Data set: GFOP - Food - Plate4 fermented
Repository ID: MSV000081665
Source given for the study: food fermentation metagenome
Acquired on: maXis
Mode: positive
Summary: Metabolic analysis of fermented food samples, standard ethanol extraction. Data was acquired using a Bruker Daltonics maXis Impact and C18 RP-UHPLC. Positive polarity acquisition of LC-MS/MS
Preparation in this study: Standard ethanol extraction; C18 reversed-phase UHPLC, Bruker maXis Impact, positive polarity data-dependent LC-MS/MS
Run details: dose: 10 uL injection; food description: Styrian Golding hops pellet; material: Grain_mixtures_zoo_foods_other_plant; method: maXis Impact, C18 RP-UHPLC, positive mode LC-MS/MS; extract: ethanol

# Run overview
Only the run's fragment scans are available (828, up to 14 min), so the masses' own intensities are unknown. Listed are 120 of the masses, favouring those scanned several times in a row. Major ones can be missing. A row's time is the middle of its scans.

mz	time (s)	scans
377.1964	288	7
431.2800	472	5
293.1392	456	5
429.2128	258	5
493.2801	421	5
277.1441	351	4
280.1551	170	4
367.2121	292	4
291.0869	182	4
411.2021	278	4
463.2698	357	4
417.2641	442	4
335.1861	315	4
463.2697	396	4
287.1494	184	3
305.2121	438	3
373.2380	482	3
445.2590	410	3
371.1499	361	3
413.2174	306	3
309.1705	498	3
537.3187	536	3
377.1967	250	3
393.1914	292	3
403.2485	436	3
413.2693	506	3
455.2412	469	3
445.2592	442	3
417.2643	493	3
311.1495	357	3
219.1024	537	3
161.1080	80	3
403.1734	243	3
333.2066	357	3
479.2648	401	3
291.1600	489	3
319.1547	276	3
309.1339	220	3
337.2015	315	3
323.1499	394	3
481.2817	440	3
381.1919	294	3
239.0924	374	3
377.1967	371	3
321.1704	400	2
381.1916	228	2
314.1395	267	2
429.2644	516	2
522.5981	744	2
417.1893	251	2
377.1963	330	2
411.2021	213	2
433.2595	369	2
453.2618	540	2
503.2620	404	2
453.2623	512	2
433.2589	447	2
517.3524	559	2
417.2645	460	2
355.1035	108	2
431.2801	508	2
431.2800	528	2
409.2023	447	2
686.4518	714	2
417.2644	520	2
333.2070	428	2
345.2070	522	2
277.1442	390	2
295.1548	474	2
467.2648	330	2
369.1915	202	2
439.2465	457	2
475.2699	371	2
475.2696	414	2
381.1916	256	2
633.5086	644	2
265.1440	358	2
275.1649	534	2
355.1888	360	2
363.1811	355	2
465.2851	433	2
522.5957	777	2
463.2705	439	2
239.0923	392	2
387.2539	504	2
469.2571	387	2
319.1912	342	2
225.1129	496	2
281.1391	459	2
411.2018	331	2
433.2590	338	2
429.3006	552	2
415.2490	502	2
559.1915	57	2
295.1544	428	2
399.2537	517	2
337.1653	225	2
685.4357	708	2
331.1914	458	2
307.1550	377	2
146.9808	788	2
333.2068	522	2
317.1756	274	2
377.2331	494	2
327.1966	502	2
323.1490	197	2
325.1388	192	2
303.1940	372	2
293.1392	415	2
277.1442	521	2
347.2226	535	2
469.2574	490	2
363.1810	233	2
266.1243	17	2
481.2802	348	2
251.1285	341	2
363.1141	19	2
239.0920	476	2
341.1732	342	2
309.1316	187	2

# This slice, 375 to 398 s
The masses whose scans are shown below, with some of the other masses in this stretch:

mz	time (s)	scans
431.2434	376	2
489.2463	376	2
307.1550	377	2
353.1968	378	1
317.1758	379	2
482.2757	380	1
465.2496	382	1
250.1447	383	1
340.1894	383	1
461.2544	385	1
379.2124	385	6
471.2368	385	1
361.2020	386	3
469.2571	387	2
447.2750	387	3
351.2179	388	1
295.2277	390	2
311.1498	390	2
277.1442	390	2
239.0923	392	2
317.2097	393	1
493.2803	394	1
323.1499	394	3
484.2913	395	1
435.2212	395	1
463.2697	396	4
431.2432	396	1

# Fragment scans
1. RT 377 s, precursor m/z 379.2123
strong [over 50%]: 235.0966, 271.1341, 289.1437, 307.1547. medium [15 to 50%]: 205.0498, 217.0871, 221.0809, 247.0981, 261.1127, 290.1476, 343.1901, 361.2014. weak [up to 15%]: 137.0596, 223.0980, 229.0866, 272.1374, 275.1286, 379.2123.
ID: Likely formula C21H30O6 ([M+H]+, ion C21H31O6+). (p = 0.83).
Assigned peaks: 137.0596 C8H9O2+ | 205.0498 C11H9O4+ | 217.0871 C13H13O3+ | 221.0809 C12H13O4+ | 223.0980 C12H15O4+ | 235.0966 C13H15O4+ | 247.0981 C14H15O4+ | 261.1127 C15H17O4+ | 275.1286 C16H19O4+ | 289.1437 C17H21O4+ (loss of C4H10O2) | 307.1547 C17H23O5+ (loss of C4H8O) | 361.2014 C21H29O5+ (loss of H2O) | 379.2123 C21H31O6+ (precursor)

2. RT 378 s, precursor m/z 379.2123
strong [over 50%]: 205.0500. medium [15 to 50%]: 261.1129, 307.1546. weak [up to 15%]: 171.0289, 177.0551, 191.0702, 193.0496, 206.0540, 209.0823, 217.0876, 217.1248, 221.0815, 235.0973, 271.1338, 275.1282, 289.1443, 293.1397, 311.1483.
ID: Ion formula probably C21H31O6+. (p = 0.63).
Chance of each structure for C21H30O6 [M+H]+: CC(C)=CCC1=C2OC(C(C)(C)O)CC2(O)C(=O)C(C(=O)CC(C)C)=C1O 0.05 | CC(C)=CCC1(O)C(=O)C(C(=O)CC(C)C)=C(O)C2=C1OC(C(C)(C)O)C2 0.04 | CCC(C)C(=O)C1=C(O)C(O)(CC=C(C)C)C(O)(C(=O)CC=C(C)C)C1=O 0.04 | not listed 0.87
Assigned peaks: 191.0702 C11H11O3+ | 193.0496 C10H9O4+ | 205.0500 C11H9O4+ | 209.0823 C11H13O4+ | 217.0876 C13H13O3+ | 221.0815 C12H13O4+ | 235.0973 C13H15O4+ | 261.1129 C15H17O4+ | 289.1443 C17H21O4+ (loss of C4H10O2) | 307.1546 C17H23O5+ (loss of C4H8O)

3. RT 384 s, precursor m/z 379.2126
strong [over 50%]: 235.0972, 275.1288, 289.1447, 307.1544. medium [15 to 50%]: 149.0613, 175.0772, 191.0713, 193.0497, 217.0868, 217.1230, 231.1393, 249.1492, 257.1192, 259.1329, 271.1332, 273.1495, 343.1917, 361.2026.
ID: Ion formula C21H31O6+; adduct and structure open. (p = 0.99).
Assigned peaks: 149.0613 C9H9O2+ | 175.0772 C11H11O2+ | 191.0713 C11H11O3+ | 193.0497 C10H9O4+ | 217.0868 C13H13O3+ | 217.1230 C14H17O2+ | 231.1393 C15H19O2+ | 235.0972 C13H15O4+ | 249.1492 C15H21O3+ | 259.1329 C16H19O3+ | 273.1495 C17H21O3+ | 275.1288 C16H19O4+ | 289.1447 C17H21O4+ (loss of C4H10O2) | 307.1544 C17H23O5+ (loss of C4H8O) | 343.1917 C21H27O4+ (loss of 2 H2O) | 361.2026 C21H29O5+ (loss of H2O)

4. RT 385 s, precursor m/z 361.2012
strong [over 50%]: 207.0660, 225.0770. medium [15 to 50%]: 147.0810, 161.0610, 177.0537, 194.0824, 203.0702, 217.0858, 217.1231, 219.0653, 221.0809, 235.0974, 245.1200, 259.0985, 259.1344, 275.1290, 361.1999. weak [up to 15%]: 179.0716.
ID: Likely formula C21H28O5 ([M+H]+, ion C21H29O5+). (p = 0.80).
Assigned peaks: 147.0810 C10H11O+ | 161.0610 C10H9O2+ | 179.0716 C10H11O3+ | 203.0702 C12H11O3+ | 207.0660 C11H11O4+ | 217.0858 C13H13O3+ | 217.1231 C14H17O2+ | 219.0653 C12H11O4+ | 221.0809 C12H13O4+ | 225.0770 C11H13O5+ | 235.0974 C13H15O4+ | 259.0985 C15H15O4+ | 259.1344 C16H19O3+ | 275.1290 C16H19O4+ (loss of C5H10O) | 361.1999 C21H29O5+ (precursor)

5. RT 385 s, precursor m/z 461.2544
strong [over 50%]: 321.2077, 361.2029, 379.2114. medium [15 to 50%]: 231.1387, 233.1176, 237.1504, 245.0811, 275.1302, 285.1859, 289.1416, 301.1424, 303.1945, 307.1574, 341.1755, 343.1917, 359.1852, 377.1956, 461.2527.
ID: Ion formula probably C26H37O7+. (p = 0.84).
Assigned peaks: 231.1387 C15H19O2+ | 233.1176 C14H17O3+ | 237.1504 C14H21O3+ | 245.0811 C14H13O4+ | 275.1302 C16H19O4+ | 285.1859 C19H25O2+ | 321.2077 C19H29O4+ | 341.1755 C21H25O4+ | 343.1917 C21H27O4+ | 359.1852 C21H27O5+ | 361.2029 C21H29O5+ | 379.2114 C21H31O6+ (loss of C5H6O) | 461.2527 C26H37O7+ (precursor)

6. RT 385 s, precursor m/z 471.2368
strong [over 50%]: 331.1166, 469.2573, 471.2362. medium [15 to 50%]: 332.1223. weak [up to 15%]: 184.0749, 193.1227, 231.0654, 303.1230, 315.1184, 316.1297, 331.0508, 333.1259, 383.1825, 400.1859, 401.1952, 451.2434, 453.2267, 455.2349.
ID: Ion formula C25H36NaO7+; adduct and structure open. This ion alone may not settle the call.

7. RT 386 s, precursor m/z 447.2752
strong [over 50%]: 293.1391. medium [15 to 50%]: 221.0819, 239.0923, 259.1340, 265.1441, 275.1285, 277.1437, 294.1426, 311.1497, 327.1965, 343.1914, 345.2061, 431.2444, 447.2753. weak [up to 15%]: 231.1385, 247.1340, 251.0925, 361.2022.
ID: Likely formula C26H38O6 ([M+H]+, ion C26H39O6+). (p = 0.80).
Assigned peaks: 221.0819 C12H13O4+ | 231.1385 C15H19O2+ | 239.0923 C12H15O5+ | 247.1340 C15H19O3+ | 251.0925 C13H15O5+ | 259.1340 C16H19O3+ | 265.1441 C15H21O4+ | 275.1285 C16H19O4+ | 277.1437 C16H21O4+ | 293.1391 C16H21O5+ | 311.1497 C16H23O6+ | 327.1965 C21H27O3+ | 343.1914 C21H27O4+ | 345.2061 C21H29O4+ | 361.2022 C21H29O5+ (loss of C5H10O) | 431.2444 C25H35O6+ (loss of CH4) | 447.2753 C26H39O6+ (precursor)

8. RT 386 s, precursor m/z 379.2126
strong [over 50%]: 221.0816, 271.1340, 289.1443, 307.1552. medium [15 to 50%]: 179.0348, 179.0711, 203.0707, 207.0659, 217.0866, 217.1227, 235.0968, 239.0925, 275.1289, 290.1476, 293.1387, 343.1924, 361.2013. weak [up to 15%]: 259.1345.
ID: Ion formula C21H31O6+; adduct and structure open. (p = 0.99).
Assigned peaks: 179.0348 C9H7O4+ | 179.0711 C10H11O3+ | 203.0707 C12H11O3+ | 207.0659 C11H11O4+ | 217.0866 C13H13O3+ | 217.1227 C14H17O2+ | 221.0816 C12H13O4+ | 235.0968 C13H15O4+ | 239.0925 C12H15O5+ | 259.1345 C16H19O3+ | 275.1289 C16H19O4+ | 289.1443 C17H21O4+ (loss of C4H10O2) | 293.1387 C16H21O5+ (loss of C5H10O) | 307.1552 C17H23O5+ (loss of C4H8O) | 343.1924 C21H27O4+ (loss of 2 H2O) | 361.2013 C21H29O5+ (loss of H2O)

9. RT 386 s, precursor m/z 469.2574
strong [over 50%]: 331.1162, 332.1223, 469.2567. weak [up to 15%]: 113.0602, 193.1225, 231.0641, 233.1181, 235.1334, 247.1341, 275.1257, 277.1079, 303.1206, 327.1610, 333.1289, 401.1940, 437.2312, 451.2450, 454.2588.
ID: Likely formula C26H38O6 ([M+Na]+, ion C26H38NaO6+). (p = 0.92).
Assigned peaks: 303.1206 C15H20NaO5+ | 331.1162 C16H20NaO6+ | 469.2567 C26H38NaO6+ (precursor)

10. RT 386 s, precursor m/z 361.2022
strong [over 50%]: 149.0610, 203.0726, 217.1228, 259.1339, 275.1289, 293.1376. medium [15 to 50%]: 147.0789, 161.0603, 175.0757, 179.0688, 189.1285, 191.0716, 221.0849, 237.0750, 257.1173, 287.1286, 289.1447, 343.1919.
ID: Likely formula C21H28O5 ([M+H]+, ion C21H29O5+). (p = 0.81).
Assigned peaks: 149.0610 C9H9O2+ | 161.0603 C10H9O2+ | 175.0757 C11H11O2+ | 189.1285 C13H17O+ | 191.0716 C11H11O3+ | 217.1228 C14H17O2+ | 257.1173 C16H17O3+ | 259.1339 C16H19O3+ | 275.1289 C16H19O4+ (loss of C5H10O) | 287.1286 C17H19O4+ (loss of C4H10O) | 289.1447 C17H21O4+ (loss of C4H8O) | 343.1919 C21H27O4+ (loss of H2O)

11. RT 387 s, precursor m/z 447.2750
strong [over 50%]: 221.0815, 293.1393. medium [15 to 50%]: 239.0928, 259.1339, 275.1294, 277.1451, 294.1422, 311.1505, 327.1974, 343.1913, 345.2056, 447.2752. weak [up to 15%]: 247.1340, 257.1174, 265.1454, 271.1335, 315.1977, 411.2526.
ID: Ion formula C26H39O6+; adduct and structure open. (p = 0.99).
Assigned peaks: 221.0815 C12H13O4+ | 239.0928 C12H15O5+ | 247.1340 C15H19O3+ | 257.1174 C16H17O3+ | 259.1339 C16H19O3+ | 265.1454 C15H21O4+ | 271.1335 C17H19O3+ | 275.1294 C16H19O4+ | 277.1451 C16H21O4+ | 293.1393 C16H21O5+ | 311.1505 C16H23O6+ | 315.1977 C20H27O3+ | 327.1974 C21H27O3+ | 343.1913 C21H27O4+ | 447.2752 C26H39O6+ (precursor)

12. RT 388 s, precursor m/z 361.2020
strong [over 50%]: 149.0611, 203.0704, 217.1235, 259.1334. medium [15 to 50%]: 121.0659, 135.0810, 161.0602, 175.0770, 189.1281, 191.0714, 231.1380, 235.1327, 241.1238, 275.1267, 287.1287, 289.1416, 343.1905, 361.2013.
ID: Ion formula C21H29O5+; adduct and structure open. (p = 1.00).
Assigned peaks: 121.0659 C8H9O+ | 135.0810 C9H11O+ | 149.0611 C9H9O2+ | 161.0602 C10H9O2+ | 175.0770 C11H11O2+ | 189.1281 C13H17O+ | 191.0714 C11H11O3+ | 203.0704 C12H11O3+ | 217.1235 C14H17O2+ | 231.1380 C15H19O2+ | 241.1238 C16H17O2+ | 259.1334 C16H19O3+ | 287.1287 C17H19O4+ (loss of C4H10O) | 343.1905 C21H27O4+ (loss of H2O) | 361.2013 C21H29O5+ (precursor)

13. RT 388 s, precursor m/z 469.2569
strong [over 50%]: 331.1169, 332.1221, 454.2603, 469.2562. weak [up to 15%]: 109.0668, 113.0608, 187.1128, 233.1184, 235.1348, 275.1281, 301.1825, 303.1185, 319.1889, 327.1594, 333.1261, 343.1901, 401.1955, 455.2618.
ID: Ion formula probably C26H38NaO6+.

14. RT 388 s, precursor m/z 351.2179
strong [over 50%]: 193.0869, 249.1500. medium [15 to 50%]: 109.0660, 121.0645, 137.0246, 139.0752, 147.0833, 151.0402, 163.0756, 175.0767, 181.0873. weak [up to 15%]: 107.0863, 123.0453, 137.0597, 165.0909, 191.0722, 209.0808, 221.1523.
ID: Likely formula C20H30O5 ([M+H]+, ion C20H31O5+). (p = 0.91).
Assigned peaks: 107.0863 C8H11+ | 109.0660 C7H9O+ | 121.0645 C8H9O+ | 123.0453 C7H7O2+ | 137.0246 C7H5O3+ | 137.0597 C8H9O2+ | 139.0752 C8H11O2+ | 151.0402 C8H7O3+ | 163.0756 C10H11O2+ | 165.0909 C10H13O2+ | 175.0767 C11H11O2+ | 181.0873 C10H13O3+ | 191.0722 C11H11O3+ | 193.0869 C11H13O3+ | 209.0808 C11H13O4+ | 249.1500 C15H21O3+

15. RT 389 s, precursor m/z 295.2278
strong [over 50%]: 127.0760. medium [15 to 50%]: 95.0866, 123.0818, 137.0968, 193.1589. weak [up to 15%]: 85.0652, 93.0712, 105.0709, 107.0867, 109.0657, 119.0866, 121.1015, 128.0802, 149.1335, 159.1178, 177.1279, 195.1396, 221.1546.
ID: Ion formula C18H31O3+; adduct and structure open. (p = 1.00).
Assigned peaks: 85.0652 C5H9O+ | 93.0712 C7H9+ | 95.0866 C7H11+ | 105.0709 C8H9+ | 107.0867 C8H11+ | 109.0657 C7H9O+ | 119.0866 C9H11+ | 121.1015 C9H13+ | 123.0818 C8H11O+ | 127.0760 C7H11O2+ | 137.0968 C9H13O+ | 149.1335 C11H17+ | 159.1178 C12H15+ | 177.1279 C12H17O+ | 193.1589 C13H21O+ | 195.1396 C12H19O2+ | 221.1546 C14H21O2+ (loss of C4H10O)

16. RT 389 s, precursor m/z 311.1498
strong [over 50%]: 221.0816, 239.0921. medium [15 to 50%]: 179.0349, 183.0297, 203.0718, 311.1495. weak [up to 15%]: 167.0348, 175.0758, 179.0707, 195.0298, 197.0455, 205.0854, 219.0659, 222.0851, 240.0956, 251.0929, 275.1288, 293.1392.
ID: Likely formula C16H22O6 ([M+H]+, ion C16H23O6+). (p = 0.96).
Assigned peaks: 167.0348 C8H7O4+ | 175.0758 C11H11O2+ | 179.0349 C9H7O4+ | 179.0707 C10H11O3+ | 183.0297 C8H7O5+ | 195.0298 C9H7O5+ | 197.0455 C9H9O5+ | 221.0816 C12H13O4+ (loss of C4H10O2) | 239.0921 C12H15O5+ (loss of C4H8O) | 251.0929 C13H15O5+ (loss of C3H8O) | 275.1288 C16H19O4+ (loss of 2 H2O) | 293.1392 C16H21O5+ (loss of H2O) | 311.1495 C16H23O6+ (precursor)

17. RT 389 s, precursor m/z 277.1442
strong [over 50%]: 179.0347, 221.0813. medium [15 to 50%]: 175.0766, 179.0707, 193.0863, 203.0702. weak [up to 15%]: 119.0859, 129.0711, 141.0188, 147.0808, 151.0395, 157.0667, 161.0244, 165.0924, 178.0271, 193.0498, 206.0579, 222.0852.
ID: Ion formula C16H21O4+; adduct and structure open. (p = 1.00).
Assigned peaks: 119.0859 C9H11+ | 129.0711 C10H9+ | 141.0188 C6H5O4+ | 147.0808 C10H11O+ | 151.0395 C8H7O3+ | 161.0244 C9H5O3+ | 165.0924 C10H13O2+ | 175.0766 C11H11O2+ | 178.0271 C9H6O4+• | 179.0347 C9H7O4+ (loss of C7H14) | 179.0707 C10H11O3+ (loss of C6H10O) | 193.0498 C10H9O4+ (loss of C6H12) | 193.0863 C11H13O3+ (loss of C5H8O) | 203.0702 C12H11O3+ (loss of C4H10O) | 221.0813 C12H13O4+ (loss of C4H8)

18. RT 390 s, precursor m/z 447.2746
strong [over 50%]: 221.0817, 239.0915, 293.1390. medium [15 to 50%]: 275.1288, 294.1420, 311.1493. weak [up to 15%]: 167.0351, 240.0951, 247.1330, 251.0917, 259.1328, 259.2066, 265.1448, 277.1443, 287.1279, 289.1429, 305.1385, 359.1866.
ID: Likely formula C26H38O6 ([M+H]+, ion C26H39O6+). (p = 0.83).
Assigned peaks: 167.0351 C8H7O4+ | 221.0817 C12H13O4+ | 239.0915 C12H15O5+ | 247.1330 C15H19O3+ | 251.0917 C13H15O5+ | 259.2066 C18H27O+ | 265.1448 C15H21O4+ | 275.1288 C16H19O4+ | 277.1443 C16H21O4+ | 287.1279 C17H19O4+ | 293.1390 C16H21O5+ | 305.1385 C17H21O5+ | 311.1493 C16H23O6+ | 359.1866 C21H27O5+ (loss of C5H12O)

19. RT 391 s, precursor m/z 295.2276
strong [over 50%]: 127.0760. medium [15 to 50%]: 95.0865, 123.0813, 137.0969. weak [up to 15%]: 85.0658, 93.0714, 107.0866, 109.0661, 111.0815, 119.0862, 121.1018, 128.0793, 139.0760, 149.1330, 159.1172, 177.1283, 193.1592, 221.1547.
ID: Ion formula C18H31O3+; adduct and structure open. (p = 1.00).
Assigned peaks: 85.0658 C5H9O+ | 95.0865 C7H11+ | 107.0866 C8H11+ | 109.0661 C7H9O+ | 111.0815 C7H11O+ | 119.0862 C9H11+ | 121.1018 C9H13+ | 123.0813 C8H11O+ | 127.0760 C7H11O2+ | 137.0969 C9H13O+ | 139.0760 C8H11O2+ | 149.1330 C11H17+ | 159.1172 C12H15+ | 177.1283 C12H17O+ | 193.1592 C13H21O+ | 221.1547 C14H21O2+ (loss of C4H10O)

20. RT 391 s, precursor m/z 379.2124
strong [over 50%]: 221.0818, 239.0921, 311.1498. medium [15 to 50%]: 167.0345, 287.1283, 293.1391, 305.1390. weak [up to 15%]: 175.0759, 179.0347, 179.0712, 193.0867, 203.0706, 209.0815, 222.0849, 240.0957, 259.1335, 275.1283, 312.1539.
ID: Likely formula C21H30O6 ([M+H]+, ion C21H31O6+). This scan alone may not settle the call. (p = 0.77).
Assigned peaks: 167.0345 C8H7O4+ | 175.0759 C11H11O2+ | 179.0347 C9H7O4+ | 179.0712 C10H11O3+ | 193.0867 C11H13O3+ | 203.0706 C12H11O3+ | 209.0815 C11H13O4+ | 221.0818 C12H13O4+ | 239.0921 C12H15O5+ | 259.1335 C16H19O3+ | 275.1283 C16H19O4+ | 293.1391 C16H21O5+ (loss of C5H10O) | 305.1390 C17H21O5+ (loss of C4H10O) | 311.1498 C16H23O6+ (loss of C5H8)

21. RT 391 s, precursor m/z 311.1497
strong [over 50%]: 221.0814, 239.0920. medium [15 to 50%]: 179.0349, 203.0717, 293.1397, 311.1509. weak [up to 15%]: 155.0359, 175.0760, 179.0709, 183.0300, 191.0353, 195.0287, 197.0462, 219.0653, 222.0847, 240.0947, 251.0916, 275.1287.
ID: Ion formula C16H23O6+; adduct and structure open. (p = 1.00).
Assigned peaks: 175.0760 C11H11O2+ | 179.0349 C9H7O4+ | 179.0709 C10H11O3+ | 183.0300 C8H7O5+ | 197.0462 C9H9O5+ | 221.0814 C12H13O4+ (loss of C4H10O2) | 239.0920 C12H15O5+ (loss of C4H8O) | 251.0916 C13H15O5+ (loss of C3H8O) | 275.1287 C16H19O4+ (loss of 2 H2O) | 293.1397 C16H21O5+ (loss of H2O) | 311.1509 C16H23O6+ (precursor)

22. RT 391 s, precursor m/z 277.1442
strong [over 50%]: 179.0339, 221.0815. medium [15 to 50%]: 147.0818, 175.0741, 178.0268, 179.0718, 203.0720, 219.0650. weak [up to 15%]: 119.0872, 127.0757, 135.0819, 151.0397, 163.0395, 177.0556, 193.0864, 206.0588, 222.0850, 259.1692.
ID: Likely formula C16H20O4 ([M+H]+, ion C16H21O4+). (p = 0.90).
Assigned peaks: 127.0757 C7H11O2+ | 135.0819 C9H11O+ | 147.0818 C10H11O+ | 151.0397 C8H7O3+ | 163.0395 C9H7O3+ | 177.0556 C10H9O3+ | 178.0268 C9H6O4+• | 179.0339 C9H7O4+ (loss of C7H14) | 179.0718 C10H11O3+ (loss of C6H10O) | 193.0864 C11H13O3+ (loss of C5H8O) | 203.0720 C12H11O3+ (loss of C4H10O) | 221.0815 C12H13O4+ (loss of C4H8)

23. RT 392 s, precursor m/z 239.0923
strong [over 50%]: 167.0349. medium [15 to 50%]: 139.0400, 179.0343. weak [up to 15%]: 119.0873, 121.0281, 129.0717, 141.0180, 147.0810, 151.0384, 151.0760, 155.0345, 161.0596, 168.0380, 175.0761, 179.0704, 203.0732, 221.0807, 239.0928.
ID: Ion formula C12H15O5+; adduct and structure open. (p = 1.00).
Assigned peaks: 139.0400 C7H7O3+ | 147.0810 C10H11O+ (loss of C2H4O4) | 155.0345 C7H7O4+ (loss of C5H8O) | 167.0349 C8H7O4+ (loss of C4H8O) | 175.0761 C11H11O2+ (loss of CH2O2 + H2O) | 179.0343 C9H7O4+ (loss of C3H8O) | 179.0704 C10H11O3+ (loss of C2H4O2) | 239.0928 C12H15O5+ (precursor)

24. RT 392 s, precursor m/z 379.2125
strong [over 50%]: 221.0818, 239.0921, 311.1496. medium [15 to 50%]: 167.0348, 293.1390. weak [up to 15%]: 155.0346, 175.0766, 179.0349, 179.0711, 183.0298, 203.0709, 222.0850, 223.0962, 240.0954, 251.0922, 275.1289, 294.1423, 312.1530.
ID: Likely formula C21H30O6 ([M+H]+, ion C21H31O6+). This scan alone may not settle the call. (p = 0.78).
Assigned peaks: 155.0346 C7H7O4+ | 167.0348 C8H7O4+ | 179.0349 C9H7O4+ | 179.0711 C10H11O3+ | 203.0709 C12H11O3+ | 221.0818 C12H13O4+ | 239.0921 C12H15O5+ | 251.0922 C13H15O5+ | 275.1289 C16H19O4+ | 293.1390 C16H21O5+ (loss of C5H10O) | 311.1496 C16H23O6+ (loss of C5H8)

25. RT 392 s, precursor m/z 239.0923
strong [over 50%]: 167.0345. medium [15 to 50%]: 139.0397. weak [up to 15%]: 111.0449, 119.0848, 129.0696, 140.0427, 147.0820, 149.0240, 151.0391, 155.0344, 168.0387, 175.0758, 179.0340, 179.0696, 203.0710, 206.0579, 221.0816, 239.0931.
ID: Ion formula C12H15O5+; adduct and structure open. (p = 1.00).
Assigned peaks: 139.0397 C7H7O3+ | 151.0391 C8H7O3+ (loss of C4H8O2) | 155.0344 C7H7O4+ (loss of C5H8O) | 167.0345 C8H7O4+ (loss of C4H8O) | 175.0758 C11H11O2+ (loss of CH2O2 + H2O) | 179.0340 C9H7O4+ (loss of C3H8O) | 203.0710 C12H11O3+ (loss of 2 H2O) | 221.0816 C12H13O4+ (loss of H2O) | 239.0931 C12H15O5+ (precursor)

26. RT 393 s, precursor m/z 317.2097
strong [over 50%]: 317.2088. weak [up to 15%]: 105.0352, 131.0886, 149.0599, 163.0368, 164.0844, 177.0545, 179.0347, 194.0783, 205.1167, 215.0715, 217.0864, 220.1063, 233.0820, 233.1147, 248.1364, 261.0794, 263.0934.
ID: Ion formula C18H30NaO3+; adduct and structure open. This ion alone may not settle the call.

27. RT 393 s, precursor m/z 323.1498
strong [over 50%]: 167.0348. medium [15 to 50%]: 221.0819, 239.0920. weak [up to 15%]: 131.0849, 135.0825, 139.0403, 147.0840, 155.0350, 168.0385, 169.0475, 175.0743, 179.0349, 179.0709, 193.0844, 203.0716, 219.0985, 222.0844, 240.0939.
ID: Likely formula C17H22O6 ([M+H]+, ion C17H23O6+). (p = 0.77).
Assigned peaks: 139.0403 C7H7O3+ | 155.0350 C7H7O4+ | 167.0348 C8H7O4+ | 179.0349 C9H7O4+ | 179.0709 C10H11O3+ | 203.0716 C12H11O3+ | 221.0819 C12H13O4+ | 239.0920 C12H15O5+ (loss of C5H8O)

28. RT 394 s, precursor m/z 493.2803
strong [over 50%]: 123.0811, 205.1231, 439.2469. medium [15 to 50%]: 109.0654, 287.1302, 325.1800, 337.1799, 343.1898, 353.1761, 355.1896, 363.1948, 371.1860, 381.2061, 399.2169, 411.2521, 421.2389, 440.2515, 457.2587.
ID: Mass differences fit 2 H2O to 457.2587. Small ions: 123.0811 C8H11O+, 109.0654 C7H9O+. No confident formula. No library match.

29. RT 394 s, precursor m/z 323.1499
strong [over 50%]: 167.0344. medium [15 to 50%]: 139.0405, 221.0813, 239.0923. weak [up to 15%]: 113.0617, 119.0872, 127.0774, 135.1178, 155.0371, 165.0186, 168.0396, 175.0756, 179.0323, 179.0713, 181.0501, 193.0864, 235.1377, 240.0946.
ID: Likely formula C17H22O6 ([M+H]+, ion C17H23O6+). (p = 0.77).
Assigned peaks: 135.1178 C10H15+ | 139.0405 C7H7O3+ | 165.0186 C8H5O4+ | 167.0344 C8H7O4+ | 175.0756 C11H11O2+ | 179.0713 C10H11O3+ | 181.0501 C9H9O4+ | 193.0864 C11H13O3+ | 221.0813 C12H13O4+ | 239.0923 C12H15O5+ (loss of C5H8O)

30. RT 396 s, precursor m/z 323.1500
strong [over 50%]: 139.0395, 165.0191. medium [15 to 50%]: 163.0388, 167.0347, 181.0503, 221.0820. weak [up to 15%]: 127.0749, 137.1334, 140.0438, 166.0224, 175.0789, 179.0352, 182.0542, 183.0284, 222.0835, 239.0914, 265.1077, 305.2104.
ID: Likely formula C17H22O6 ([M+H]+, ion C17H23O6+). (p = 0.80).
Assigned peaks: 139.0395 C7H7O3+ | 163.0388 C9H7O3+ | 165.0191 C8H5O4+ | 167.0347 C8H7O4+ | 181.0503 C9H9O4+ | 221.0820 C12H13O4+ | 239.0914 C12H15O5+ (loss of C5H8O) | 265.1077 C14H17O5+ (loss of C3H6O)

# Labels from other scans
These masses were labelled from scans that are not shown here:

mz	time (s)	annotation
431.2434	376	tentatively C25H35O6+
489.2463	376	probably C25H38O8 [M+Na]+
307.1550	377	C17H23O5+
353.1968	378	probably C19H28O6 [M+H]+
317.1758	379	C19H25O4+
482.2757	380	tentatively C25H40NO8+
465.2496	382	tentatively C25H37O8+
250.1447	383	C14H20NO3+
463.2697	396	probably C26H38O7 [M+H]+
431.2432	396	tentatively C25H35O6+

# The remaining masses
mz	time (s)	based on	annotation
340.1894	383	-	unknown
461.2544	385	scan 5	tentatively C26H37O7+
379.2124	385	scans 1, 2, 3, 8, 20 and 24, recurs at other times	probably C21H30O6 [M+H]+ (perhaps background, or a peak's tail)
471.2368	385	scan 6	probably C25H36NaO7+
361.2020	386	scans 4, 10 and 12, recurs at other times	probably C21H28O5 [M+H]+ (perhaps background, or a peak's tail)
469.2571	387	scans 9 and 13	probably C26H38O6 [M+Na]+
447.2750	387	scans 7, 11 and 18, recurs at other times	probably C26H38O6 [M+H]+ (perhaps background, or a peak's tail)
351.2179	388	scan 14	probably C20H30O5 [M+H]+
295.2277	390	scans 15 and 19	C18H31O3+
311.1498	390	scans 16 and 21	probably C16H22O6 [M+H]+
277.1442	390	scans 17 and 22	probably C16H20O4 [M+H]+
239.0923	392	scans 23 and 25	C12H15O5+
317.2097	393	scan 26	probably C18H30NaO3+
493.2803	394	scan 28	unknown
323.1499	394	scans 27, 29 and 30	probably C17H22O6 [M+H]+
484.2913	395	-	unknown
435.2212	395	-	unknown